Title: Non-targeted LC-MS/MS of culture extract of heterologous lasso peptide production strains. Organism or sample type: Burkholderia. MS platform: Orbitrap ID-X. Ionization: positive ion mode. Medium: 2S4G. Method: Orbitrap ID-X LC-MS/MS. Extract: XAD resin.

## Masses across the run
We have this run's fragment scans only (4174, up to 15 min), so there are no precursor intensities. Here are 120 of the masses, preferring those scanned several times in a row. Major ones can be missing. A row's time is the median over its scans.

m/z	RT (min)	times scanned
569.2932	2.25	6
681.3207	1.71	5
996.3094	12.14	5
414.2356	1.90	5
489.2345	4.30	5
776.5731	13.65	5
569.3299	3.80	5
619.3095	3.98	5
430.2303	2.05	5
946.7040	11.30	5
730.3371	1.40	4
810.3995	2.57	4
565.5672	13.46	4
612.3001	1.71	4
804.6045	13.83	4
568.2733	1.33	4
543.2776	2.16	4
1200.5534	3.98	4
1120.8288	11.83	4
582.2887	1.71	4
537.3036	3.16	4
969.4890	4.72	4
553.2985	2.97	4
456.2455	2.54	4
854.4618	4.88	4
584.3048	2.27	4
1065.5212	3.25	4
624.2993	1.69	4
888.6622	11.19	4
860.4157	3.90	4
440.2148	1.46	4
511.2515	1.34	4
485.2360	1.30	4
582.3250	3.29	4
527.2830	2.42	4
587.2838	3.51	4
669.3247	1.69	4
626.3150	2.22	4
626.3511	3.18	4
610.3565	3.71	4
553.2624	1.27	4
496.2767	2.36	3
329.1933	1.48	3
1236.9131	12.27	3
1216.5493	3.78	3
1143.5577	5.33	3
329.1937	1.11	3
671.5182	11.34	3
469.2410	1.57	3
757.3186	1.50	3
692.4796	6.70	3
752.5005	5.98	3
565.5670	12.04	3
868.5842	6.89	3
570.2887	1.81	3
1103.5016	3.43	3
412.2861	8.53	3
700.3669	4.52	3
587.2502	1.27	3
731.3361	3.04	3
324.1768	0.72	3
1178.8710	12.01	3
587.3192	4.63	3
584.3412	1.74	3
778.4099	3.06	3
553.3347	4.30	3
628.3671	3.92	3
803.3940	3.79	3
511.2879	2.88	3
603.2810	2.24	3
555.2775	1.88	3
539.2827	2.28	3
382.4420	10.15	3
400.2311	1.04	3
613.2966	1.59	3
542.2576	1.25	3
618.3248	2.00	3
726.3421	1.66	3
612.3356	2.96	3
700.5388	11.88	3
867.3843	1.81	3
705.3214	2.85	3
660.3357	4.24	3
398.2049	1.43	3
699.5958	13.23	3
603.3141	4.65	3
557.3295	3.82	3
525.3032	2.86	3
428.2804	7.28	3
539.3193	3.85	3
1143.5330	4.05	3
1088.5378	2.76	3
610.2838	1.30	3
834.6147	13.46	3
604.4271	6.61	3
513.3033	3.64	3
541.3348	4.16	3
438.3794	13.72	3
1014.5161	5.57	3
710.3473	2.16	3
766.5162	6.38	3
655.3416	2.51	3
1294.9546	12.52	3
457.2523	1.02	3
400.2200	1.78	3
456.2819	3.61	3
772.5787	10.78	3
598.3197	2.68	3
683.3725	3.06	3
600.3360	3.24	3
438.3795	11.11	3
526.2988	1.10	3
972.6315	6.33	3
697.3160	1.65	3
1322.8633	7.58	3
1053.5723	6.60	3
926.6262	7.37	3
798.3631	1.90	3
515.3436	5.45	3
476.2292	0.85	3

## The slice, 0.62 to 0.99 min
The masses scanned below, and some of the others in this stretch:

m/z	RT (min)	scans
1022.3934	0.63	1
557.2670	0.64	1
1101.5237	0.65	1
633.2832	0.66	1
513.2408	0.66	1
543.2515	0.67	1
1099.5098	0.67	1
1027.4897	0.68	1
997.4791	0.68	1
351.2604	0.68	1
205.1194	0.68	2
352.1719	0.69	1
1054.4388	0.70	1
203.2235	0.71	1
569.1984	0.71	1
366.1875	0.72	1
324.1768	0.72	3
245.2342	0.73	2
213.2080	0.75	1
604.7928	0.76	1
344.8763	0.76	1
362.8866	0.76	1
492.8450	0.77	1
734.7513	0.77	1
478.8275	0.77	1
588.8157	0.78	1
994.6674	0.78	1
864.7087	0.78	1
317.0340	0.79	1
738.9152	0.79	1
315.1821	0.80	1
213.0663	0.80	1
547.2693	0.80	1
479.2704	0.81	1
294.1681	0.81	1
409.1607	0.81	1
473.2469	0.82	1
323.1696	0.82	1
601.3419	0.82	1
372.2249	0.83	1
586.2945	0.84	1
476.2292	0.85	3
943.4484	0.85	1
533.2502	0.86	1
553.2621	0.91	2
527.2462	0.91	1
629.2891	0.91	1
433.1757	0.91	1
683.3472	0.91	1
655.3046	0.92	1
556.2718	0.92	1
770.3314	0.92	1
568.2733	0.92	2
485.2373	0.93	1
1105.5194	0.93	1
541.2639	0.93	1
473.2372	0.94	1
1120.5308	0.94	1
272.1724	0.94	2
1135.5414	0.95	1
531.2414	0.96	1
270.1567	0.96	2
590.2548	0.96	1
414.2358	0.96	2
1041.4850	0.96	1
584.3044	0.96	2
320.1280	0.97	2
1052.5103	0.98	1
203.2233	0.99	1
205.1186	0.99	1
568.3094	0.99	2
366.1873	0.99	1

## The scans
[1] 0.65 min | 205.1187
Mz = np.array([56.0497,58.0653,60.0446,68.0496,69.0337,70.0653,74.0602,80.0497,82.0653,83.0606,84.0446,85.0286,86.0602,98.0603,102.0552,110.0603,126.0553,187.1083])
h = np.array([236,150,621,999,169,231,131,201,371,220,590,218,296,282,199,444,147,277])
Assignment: The ion is C8H17N2O4+. Confidence 0.99.
Assigned peaks:
- 56.0497 C3H6N+
- 58.0653 C3H8N+
- 60.0446 C2H6NO+
- 68.0496 C4H6N+
- 69.0337 C4H5O+
- 70.0653 C4H8N+
- 74.0602 C3H8NO+
- 80.0497 C5H6N+
- 82.0653 C5H8N+
- 83.0606 C4H7N2+
- 84.0446 C4H6NO+
- 85.0286 C4H5O2+
- 86.0602 C4H8NO+
- 98.0603 C5H8NO+
- 102.0552 C4H8NO2+
- 110.0603 C6H8NO+
- 126.0553 C6H8NO2+
- 187.1083 C8H15N2O3+ loss of H2O

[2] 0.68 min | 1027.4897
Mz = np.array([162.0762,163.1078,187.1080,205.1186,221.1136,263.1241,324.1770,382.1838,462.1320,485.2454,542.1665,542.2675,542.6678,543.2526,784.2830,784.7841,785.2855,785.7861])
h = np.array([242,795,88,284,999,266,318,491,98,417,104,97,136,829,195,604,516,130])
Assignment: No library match. Formula: undetermined. Low-mass fragments fit 163.1078 C6H15N2O3+.

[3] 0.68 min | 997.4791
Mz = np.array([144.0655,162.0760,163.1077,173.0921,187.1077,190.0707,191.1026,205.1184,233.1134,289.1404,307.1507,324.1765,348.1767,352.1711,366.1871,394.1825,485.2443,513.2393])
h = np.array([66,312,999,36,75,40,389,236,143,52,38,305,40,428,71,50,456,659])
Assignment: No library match. Formula: undetermined. Low-mass fragments fit 163.1077 C6H15N2O3+, 144.0655 C6H10NO3+.

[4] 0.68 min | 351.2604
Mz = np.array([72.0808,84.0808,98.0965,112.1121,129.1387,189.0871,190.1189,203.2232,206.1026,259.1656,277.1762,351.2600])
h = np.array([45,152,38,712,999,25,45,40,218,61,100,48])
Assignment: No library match. Formula: undetermined. Low-mass fragments fit 129.1387 C7H17N2+, 112.1121 C7H14N+, 84.0808 C5H10N+. Often a marker: 84.0808 (lysine or pipecolate immonium); isomers are possible.

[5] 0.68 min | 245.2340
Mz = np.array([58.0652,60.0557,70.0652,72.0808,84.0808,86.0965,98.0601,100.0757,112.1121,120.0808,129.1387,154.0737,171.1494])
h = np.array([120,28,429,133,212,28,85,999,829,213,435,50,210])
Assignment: N1-acetylspermine, C12H28N4O, [M+H]+, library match (level 2). SMILES NCCCNCCCCNCCCNC(C)=O. Belongs to Carboxylic acids and derivatives.
Assigned peaks:
- 58.0652 C3H8N+
- 72.0808 C4H10N+
- 84.0808 C5H10N+
- 100.0757 C5H10NO+
- 112.1121 C7H14N+
- 129.1387 C7H17N2+
- 171.1494 C9H19N2O+ loss of C3H10N2

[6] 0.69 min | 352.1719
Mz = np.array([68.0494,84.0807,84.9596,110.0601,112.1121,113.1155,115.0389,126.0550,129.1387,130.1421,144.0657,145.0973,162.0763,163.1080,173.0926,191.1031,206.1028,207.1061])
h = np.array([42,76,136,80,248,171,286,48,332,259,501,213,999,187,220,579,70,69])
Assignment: Ion C13H26N3O8+, likely [M+H]+ of C13H25N3O8; structure open. Confidence 0.93. Class: Organooxygen compounds.
Assigned peaks:
- 68.0494 C4H6N+
- 84.0807 C5H10N+
- 110.0601 C6H8NO+
- 112.1121 C7H14N+
- 115.0389 C5H7O3+
- 126.0550 C6H8NO2+
- 129.1387 C7H17N2+
- 144.0657 C6H10NO3+
- 145.0973 C6H13N2O2+
- 162.0763 C6H12NO4+
- 163.1080 C6H15N2O3+
- 173.0926 C7H13N2O3+
- 191.1031 C7H15N2O4+
- 206.1028 C8H16NO5+

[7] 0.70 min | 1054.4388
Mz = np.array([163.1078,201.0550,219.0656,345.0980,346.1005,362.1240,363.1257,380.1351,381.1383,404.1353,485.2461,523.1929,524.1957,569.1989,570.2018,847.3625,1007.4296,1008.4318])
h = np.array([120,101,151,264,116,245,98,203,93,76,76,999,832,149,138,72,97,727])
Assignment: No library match. Formula: undetermined. Mass differences fit CH2O2 to 1008.4318. Low-mass fragments fit 163.1078 C6H15N2O3+.

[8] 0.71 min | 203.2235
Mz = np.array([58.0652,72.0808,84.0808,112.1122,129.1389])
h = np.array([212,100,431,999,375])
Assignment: Level 2: Spermine | C10H26N4 | [M+H]+ | NCCCNCCCCNCCCN.
Assigned peaks:
- 58.0652 C3H8N+
- 72.0808 C4H10N+
- 84.0808 C5H10N+
- 129.1389 C7H17N2+ loss of C3H10N2

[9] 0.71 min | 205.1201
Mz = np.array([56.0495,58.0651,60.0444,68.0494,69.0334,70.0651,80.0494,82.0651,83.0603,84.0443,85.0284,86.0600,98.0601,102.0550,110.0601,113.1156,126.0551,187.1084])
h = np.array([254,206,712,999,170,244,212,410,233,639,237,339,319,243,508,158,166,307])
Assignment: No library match. Formula: undetermined. Mass differences fit H2O to 187.1084. Low-mass fragments fit 102.0550 C4H8NO2+, 98.0601 C5H8NO+, 86.0600 C4H8NO+, 85.0284 C4H5O2+, 84.0443 C4H6NO+, 83.0603 C4H7N2+, 82.0651 C5H8N+, 70.0651 C4H8N+, 69.0334 C4H5O+, 68.0494 C4H6N+, 60.0444 C2H6NO+, 58.0651 C3H8N+, 56.0495 C3H6N+. Often a marker: 84.0443 (glutamate or glutamine fragment), 70.0651 (proline immonium); isomers are possible.

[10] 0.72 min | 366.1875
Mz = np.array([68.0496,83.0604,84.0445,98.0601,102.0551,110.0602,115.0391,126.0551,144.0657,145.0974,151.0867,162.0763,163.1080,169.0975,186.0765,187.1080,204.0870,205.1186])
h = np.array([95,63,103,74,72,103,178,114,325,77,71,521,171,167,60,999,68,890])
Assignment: Ion C14H28N3O8+, likely [M+H]+ of C14H27N3O8; structure open. Confidence 0.94. Class: Organooxygen compounds.
Assigned peaks:
- 68.0496 C4H6N+
- 83.0604 C4H7N2+
- 84.0445 C4H6NO+
- 98.0601 C5H8NO+
- 102.0551 C4H8NO2+
- 110.0602 C6H8NO+
- 115.0391 C5H7O3+
- 126.0551 C6H8NO2+
- 144.0657 C6H10NO3+
- 145.0974 C6H13N2O2+
- 151.0867 C8H11N2O+
- 162.0763 C6H12NO4+
- 163.1080 C6H15N2O3+
- 169.0975 C8H13N2O2+
- 186.0765 C8H12NO4+
- 187.1080 C8H15N2O3+
- 204.0870 C8H14NO5+
- 205.1186 C8H17N2O4+

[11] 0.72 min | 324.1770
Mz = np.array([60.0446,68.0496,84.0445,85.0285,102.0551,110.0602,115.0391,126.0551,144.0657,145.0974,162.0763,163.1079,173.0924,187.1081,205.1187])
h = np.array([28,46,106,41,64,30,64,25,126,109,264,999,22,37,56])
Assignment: Ion C12H26N3O7+, likely [M+H]+ of C12H25N3O7; structure open. Confidence 0.99. Class: Organooxygen compounds.
Candidates for C12H25N3O7 [M+H]+, with the chance of each:
- 0.27 4-O-(6-Amino-6-deoxy-glucopyranosyl)-2-deoxy-streptamine, NCC1OC(OC2C(N)CC(N)C(O)C2O)C(O)C(O)C1O
- 0.21 Paromamine, NC1CC(N)C(OC2OC(CO)C(O)C(O)C2N)C(O)C1O
- 0.10 Tobramycin, fragment AB or degraded, NC1CC(N)C(OC2OC(CO)C(O)C(N)C2O)C(O)C1O
- 0.42 not listed
Assigned peaks:
- 68.0496 C4H6N+
- 84.0445 C4H6NO+
- 85.0285 C4H5O2+
- 102.0551 C4H8NO2+
- 115.0391 C5H7O3+
- 144.0657 C6H10NO3+
- 145.0974 C6H13N2O2+
- 162.0763 C6H12NO4+
- 163.1079 C6H15N2O3+
- 205.1187 C8H17N2O4+

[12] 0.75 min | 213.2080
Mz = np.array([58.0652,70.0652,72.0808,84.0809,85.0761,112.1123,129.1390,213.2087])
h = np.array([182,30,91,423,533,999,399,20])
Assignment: The ion is C11H25N4+. Confidence 0.99.
Assigned peaks:
- 58.0652 C3H8N+
- 72.0808 C4H10N+
- 84.0809 C5H10N+
- 85.0761 C4H9N2+
- 112.1123 C7H14N+
- 129.1390 C7H17N2+ loss of C4H8N2
- 213.2087 C11H25N4+ precursor

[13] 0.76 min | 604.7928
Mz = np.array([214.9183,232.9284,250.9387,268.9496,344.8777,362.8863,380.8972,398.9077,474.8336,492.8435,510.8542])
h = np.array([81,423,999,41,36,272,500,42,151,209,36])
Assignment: Likely inorganic or metal-containing ion. Confidence 0.80.

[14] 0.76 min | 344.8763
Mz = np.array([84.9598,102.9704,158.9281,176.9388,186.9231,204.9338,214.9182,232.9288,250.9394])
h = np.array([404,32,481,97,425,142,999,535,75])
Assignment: Likely inorganic or metal-containing ion. Confidence 0.80.

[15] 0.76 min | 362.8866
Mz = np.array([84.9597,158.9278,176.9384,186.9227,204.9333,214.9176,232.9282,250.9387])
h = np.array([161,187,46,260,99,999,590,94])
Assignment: Likely inorganic or metal-containing ion. Confidence 0.80.

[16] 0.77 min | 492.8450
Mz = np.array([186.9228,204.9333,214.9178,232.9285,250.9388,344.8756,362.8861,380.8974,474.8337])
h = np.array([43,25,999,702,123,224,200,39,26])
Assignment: Likely inorganic or metal-containing ion. Confidence 0.80.

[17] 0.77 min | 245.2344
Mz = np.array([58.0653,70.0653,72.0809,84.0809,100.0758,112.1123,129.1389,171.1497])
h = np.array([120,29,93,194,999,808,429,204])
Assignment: Level 2: N1-acetylspermine | C12H28N4O | [M+H]+ | CC(=O)NCCCNCCCCNCCCN.
Assigned peaks:
- 58.0653 C3H8N+
- 72.0809 C4H10N+
- 84.0809 C5H10N+
- 100.0758 C5H10NO+
- 112.1123 C7H14N+
- 129.1389 C7H17N2+
- 171.1497 C9H19N2O+ loss of C3H10N2

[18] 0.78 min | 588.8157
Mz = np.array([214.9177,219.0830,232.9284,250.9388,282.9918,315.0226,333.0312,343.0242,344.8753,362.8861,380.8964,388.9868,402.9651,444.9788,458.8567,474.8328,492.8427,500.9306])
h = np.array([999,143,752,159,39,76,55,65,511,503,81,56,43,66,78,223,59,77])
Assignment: Likely inorganic or metal-containing ion. Confidence 0.80.

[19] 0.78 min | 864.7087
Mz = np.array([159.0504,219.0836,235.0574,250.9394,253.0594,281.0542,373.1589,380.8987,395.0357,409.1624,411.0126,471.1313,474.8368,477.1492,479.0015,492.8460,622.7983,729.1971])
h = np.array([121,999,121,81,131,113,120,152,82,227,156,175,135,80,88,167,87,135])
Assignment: Best ion formula, uncertain: C55H94NO6+. Much of the strong signal is not assigned to this ion.

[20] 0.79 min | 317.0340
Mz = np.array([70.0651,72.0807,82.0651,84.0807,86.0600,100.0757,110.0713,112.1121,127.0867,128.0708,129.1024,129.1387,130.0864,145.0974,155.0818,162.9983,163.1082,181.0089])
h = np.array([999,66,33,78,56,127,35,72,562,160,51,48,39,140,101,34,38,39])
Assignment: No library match. Formula: undetermined. Low-mass fragments fit 112.1121 C7H14N+, 100.0757 C5H10NO+, 86.0600 C4H8NO+, 84.0807 C5H10N+, 72.0807 C4H10N+, 70.0651 C4H8N+. Often a marker: 70.0651 (proline immonium); isomers are possible.

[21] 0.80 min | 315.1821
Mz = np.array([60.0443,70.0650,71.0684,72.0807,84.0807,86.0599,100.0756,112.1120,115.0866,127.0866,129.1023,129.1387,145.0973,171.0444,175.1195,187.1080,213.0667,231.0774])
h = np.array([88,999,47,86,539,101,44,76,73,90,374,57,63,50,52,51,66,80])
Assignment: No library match. Candidate ion formulas, none certain: C17H23N4O2+, score 0.57. The first would be C17H22N4O2 as [M+H]+. If C17H23N4O2+: fragment formulas: 213.0667 C12H9N2O2+, 175.1195 C6H15N4O2+, 171.0444 C11H7O2+, 145.0973 C6H13N2O2+, 129.1387 C7H17N2+, 129.1023 C6H13N2O+, 115.0866 C5H11N2O+, 112.1120 C7H14N+, 100.0756 C5H10NO+, 86.0599 C4H8NO+, 84.0807 C5H10N+, 72.0807 C4H10N+, 70.0650 C4H8N+, 60.0443 C2H6NO+.

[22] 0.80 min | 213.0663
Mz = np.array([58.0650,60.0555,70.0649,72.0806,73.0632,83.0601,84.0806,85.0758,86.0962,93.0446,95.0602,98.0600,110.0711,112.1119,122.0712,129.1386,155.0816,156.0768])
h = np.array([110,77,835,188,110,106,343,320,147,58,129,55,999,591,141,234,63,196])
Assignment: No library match. Formula: undetermined. Low-mass fragments fit 122.0712 C6H8N3+, 110.0711 C5H8N3+, 93.0446 C5H5N2+, 58.0650 C3H8N+. Often a marker: 110.0711 (histidine immonium); isomers are possible.

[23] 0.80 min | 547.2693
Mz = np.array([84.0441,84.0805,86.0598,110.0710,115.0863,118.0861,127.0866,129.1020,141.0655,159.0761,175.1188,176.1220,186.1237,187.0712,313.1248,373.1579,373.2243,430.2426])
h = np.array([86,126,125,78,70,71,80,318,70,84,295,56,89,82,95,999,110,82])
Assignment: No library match. Formula: undetermined. Low-mass fragments fit 159.0761 C6H11N2O3+, 141.0655 C6H9N2O2+, 118.0861 C5H12NO2+, 115.0863 C5H11N2O+, 110.0710 C5H8N3+, 86.0598 C4H8NO+, 84.0805 C5H10N+, 84.0441 C4H6NO+.

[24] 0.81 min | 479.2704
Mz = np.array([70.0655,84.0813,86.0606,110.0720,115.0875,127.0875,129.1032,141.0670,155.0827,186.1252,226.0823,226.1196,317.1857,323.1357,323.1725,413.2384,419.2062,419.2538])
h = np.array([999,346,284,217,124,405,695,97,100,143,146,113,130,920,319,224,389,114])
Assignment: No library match. Formula: undetermined. Low-mass fragments fit 86.0606 C4H8NO+, 84.0813 C5H10N+, 70.0655 C4H8N+. Often a marker: 84.0813 (lysine or pipecolate immonium), 70.0655 (proline immonium); isomers are possible.

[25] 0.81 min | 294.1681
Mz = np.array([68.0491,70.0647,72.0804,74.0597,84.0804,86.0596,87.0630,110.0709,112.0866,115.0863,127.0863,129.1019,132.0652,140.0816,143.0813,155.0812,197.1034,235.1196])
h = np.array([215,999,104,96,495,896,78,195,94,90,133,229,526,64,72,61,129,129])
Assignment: Ion C12H20N7O2+, likely [M+H]+ of C12H19N7O2; structure open. This scan alone may not settle the call. Confidence 0.79.
Assigned peaks:
- 68.0491 C4H6N+
- 70.0647 C4H8N+
- 72.0804 C4H10N+
- 74.0597 C3H8NO+
- 84.0804 C5H10N+
- 86.0596 C4H8NO+
- 110.0709 C5H8N3+
- 112.0866 C5H10N3+
- 115.0863 C5H11N2O+
- 129.1019 C6H13N2O+
- 140.0816 C6H10N3O+
- 143.0813 C6H11N2O2+
- 197.1034 C8H13N4O2+ loss of C4H7N3
- 235.1196 C11H15N4O2+ loss of CH5N3

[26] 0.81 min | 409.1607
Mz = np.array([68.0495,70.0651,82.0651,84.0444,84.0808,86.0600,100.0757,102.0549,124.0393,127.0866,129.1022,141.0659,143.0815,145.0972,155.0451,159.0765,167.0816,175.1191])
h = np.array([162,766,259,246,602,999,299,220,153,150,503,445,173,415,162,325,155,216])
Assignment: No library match. Candidate ion formulas, none certain: C19H25N2O8+, score 0.70. The first would be C19H24N2O8 as [M+H]+. If C19H25N2O8+: fragments: 167.0816 C8H11N2O2+, 159.0765 C6H11N2O3+, 155.0451 C6H7N2O3+, 145.0972 C6H13N2O2+, 143.0815 C6H11N2O2+, 141.0659 C6H9N2O2+, 129.1022 C6H13N2O+, 124.0393 C6H6NO2+, 102.0549 C4H8NO2+, 100.0757 C5H10NO+, 86.0600 C4H8NO+, 84.0808 C5H10N+, 84.0444 C4H6NO+, 82.0651 C5H8N+, 70.0651 C4H8N+, 68.0495 C4H6N+.

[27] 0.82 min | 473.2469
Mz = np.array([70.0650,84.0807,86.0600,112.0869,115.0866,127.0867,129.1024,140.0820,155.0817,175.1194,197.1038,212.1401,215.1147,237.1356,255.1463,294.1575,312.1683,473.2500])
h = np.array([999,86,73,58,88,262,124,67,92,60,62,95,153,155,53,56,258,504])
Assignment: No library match. Candidate ion formulas, none certain: C17H37N4O11+, score 0.27. Low-mass fragments fit 140.0820 C6H10N3O+, 129.1024 C6H13N2O+, 115.0866 C5H11N2O+, 112.0869 C5H10N3+, 86.0600 C4H8NO+, 84.0807 C5H10N+, 70.0650 C4H8N+. Often a marker: 70.0650 (proline immonium); isomers are possible.

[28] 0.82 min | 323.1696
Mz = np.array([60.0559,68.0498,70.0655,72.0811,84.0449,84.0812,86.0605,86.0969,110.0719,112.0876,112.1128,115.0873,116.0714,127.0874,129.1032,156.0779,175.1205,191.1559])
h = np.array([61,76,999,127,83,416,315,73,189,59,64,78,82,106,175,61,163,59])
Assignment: Ion C13H24N4NaO4+, likely [M+Na]+ of C13H24N4O4; structure open. Confidence 0.93. Class: Polypeptides. This ion alone may not settle the call.
Assigned peaks:
- 68.0498 C4H6N+
- 70.0655 C4H8N+
- 72.0811 C4H10N+
- 84.0449 C4H6NO+
- 84.0812 C5H10N+
- 86.0605 C4H8NO+
- 86.0969 C5H12N+
- 110.0719 C5H8N3+
- 112.0876 C5H10N3+
- 112.1128 C7H14N+
- 115.0873 C5H11N2O+
- 116.0714 C5H10NO2+
- 129.1032 C6H13N2O+
- 156.0779 C9H11NNa+
- 175.1205 C9H16N2Na+

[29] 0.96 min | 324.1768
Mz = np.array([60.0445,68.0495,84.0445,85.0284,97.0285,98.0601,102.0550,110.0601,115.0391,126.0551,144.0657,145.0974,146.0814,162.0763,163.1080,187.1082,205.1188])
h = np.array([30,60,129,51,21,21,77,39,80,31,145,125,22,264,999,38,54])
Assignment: Ion C12H26N3O7+, likely [M+H]+ of C12H25N3O7; structure open. Confidence 0.99.
Candidates for C12H25N3O7 [M+H]+, with the chance of each:
- 0.27 4-O-(6-Amino-6-deoxy-glucopyranosyl)-2-deoxy-streptamine, NCC1OC(OC2C(N)CC(N)C(O)C2O)C(O)C(O)C1O
- 0.21 Paromamine, NC1CC(N)C(OC2OC(CO)C(O)C(O)C2N)C(O)C1O
- 0.10 Tobramycin, fragment AB or degraded, NC1CC(N)C(OC2OC(CO)C(O)C(N)C2O)C(O)C1O
- 0.42 not listed
Assigned peaks:
- 68.0495 C4H6N+
- 84.0445 C4H6NO+
- 85.0284 C4H5O2+
- 102.0550 C4H8NO2+
- 115.0391 C5H7O3+
- 144.0657 C6H10NO3+
- 145.0974 C6H13N2O2+
- 162.0763 C6H12NO4+
- 163.1080 C6H15N2O3+
- 205.1188 C8H17N2O4+

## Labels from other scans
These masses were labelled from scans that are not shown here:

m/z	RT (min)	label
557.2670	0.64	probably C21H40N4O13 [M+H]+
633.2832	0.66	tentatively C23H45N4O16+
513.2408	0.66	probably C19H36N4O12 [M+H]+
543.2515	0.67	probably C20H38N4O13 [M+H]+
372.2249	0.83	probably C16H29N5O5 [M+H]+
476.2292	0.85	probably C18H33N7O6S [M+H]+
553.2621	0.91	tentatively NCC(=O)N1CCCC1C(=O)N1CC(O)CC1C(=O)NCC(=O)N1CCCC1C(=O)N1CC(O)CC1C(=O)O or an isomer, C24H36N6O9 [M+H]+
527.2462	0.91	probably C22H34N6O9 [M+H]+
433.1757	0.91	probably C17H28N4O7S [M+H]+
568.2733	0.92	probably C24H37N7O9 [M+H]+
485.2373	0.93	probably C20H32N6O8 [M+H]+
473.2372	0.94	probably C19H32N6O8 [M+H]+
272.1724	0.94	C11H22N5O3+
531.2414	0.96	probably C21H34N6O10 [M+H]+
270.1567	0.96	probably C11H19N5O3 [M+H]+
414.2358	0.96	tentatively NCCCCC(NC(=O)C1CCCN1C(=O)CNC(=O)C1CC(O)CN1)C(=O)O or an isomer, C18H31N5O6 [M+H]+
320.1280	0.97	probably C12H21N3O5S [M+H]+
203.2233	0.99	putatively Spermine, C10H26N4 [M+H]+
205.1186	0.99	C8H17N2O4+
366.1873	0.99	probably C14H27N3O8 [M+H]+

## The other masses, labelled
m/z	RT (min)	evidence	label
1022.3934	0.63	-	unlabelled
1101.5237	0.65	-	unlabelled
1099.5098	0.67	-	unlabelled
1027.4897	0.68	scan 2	unlabelled
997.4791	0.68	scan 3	unlabelled
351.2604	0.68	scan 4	unlabelled
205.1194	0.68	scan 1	C8H17N2O4+
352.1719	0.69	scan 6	probably C13H25N3O8 [M+H]+
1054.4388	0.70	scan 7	unlabelled
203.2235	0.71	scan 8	putatively Spermine, C10H26N4 [M+H]+
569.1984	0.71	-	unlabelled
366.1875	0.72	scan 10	probably C14H27N3O8 [M+H]+
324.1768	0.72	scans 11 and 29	probably C12H25N3O7 [M+H]+
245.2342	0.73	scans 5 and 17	putatively N1-acetylspermine, C12H28N4O [M+H]+
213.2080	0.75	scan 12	C11H25N4+
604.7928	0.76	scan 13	probably an inorganic or metal-containing ion
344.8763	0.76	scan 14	probably an inorganic or metal-containing ion
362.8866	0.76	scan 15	probably an inorganic or metal-containing ion
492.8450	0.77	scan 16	probably an inorganic or metal-containing ion
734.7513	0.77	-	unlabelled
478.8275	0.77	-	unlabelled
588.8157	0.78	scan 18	probably an inorganic or metal-containing ion
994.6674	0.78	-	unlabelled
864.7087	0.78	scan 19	tentatively C55H94NO6+ (the spectrum may be mixed)
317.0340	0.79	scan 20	unlabelled
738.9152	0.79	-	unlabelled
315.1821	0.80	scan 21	unlabelled
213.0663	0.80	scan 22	unlabelled
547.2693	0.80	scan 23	unlabelled
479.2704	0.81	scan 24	unlabelled
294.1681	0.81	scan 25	probably C12H19N7O2 [M+H]+
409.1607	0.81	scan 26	unlabelled
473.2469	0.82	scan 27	unlabelled
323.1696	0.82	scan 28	probably C13H24N4O4 [M+Na]+
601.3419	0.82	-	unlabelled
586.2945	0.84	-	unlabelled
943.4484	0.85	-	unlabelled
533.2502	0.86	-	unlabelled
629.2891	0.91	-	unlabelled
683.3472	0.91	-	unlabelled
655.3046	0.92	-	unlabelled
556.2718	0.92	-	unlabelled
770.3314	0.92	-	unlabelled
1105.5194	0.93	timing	probably [2M+H]+ of the molecule that gives 553.2621 (C24H36N6O9)
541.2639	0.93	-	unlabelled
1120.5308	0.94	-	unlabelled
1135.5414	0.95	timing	probably [2M+H]+ of the molecule that gives 568.2733 (C24H37N7O9)
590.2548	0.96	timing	probably [M+Na]+ of the molecule that gives 568.2733 (C24H37N7O9)
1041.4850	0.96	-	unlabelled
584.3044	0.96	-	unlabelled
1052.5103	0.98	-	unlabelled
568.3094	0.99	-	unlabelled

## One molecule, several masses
- At 0.91 min, 2 masses probably come from one molecule, tentatively NCC(=O)N1CCCC1C(=O)N1CC(O)CC1C(=O)NCC(=O)N1CCCC1C(=O)N1CC(O)CC1C(=O)O or an isomer (C24H36N6O9): 553.2621 [M+H]+ and 1105.5194 [2M+H]+.
- At 0.92 min, 3 masses probably come from one molecule, C24H37N7O9: 568.2733 [M+H]+, 590.2548 [M+Na]+ and 1135.5414 [2M+H]+.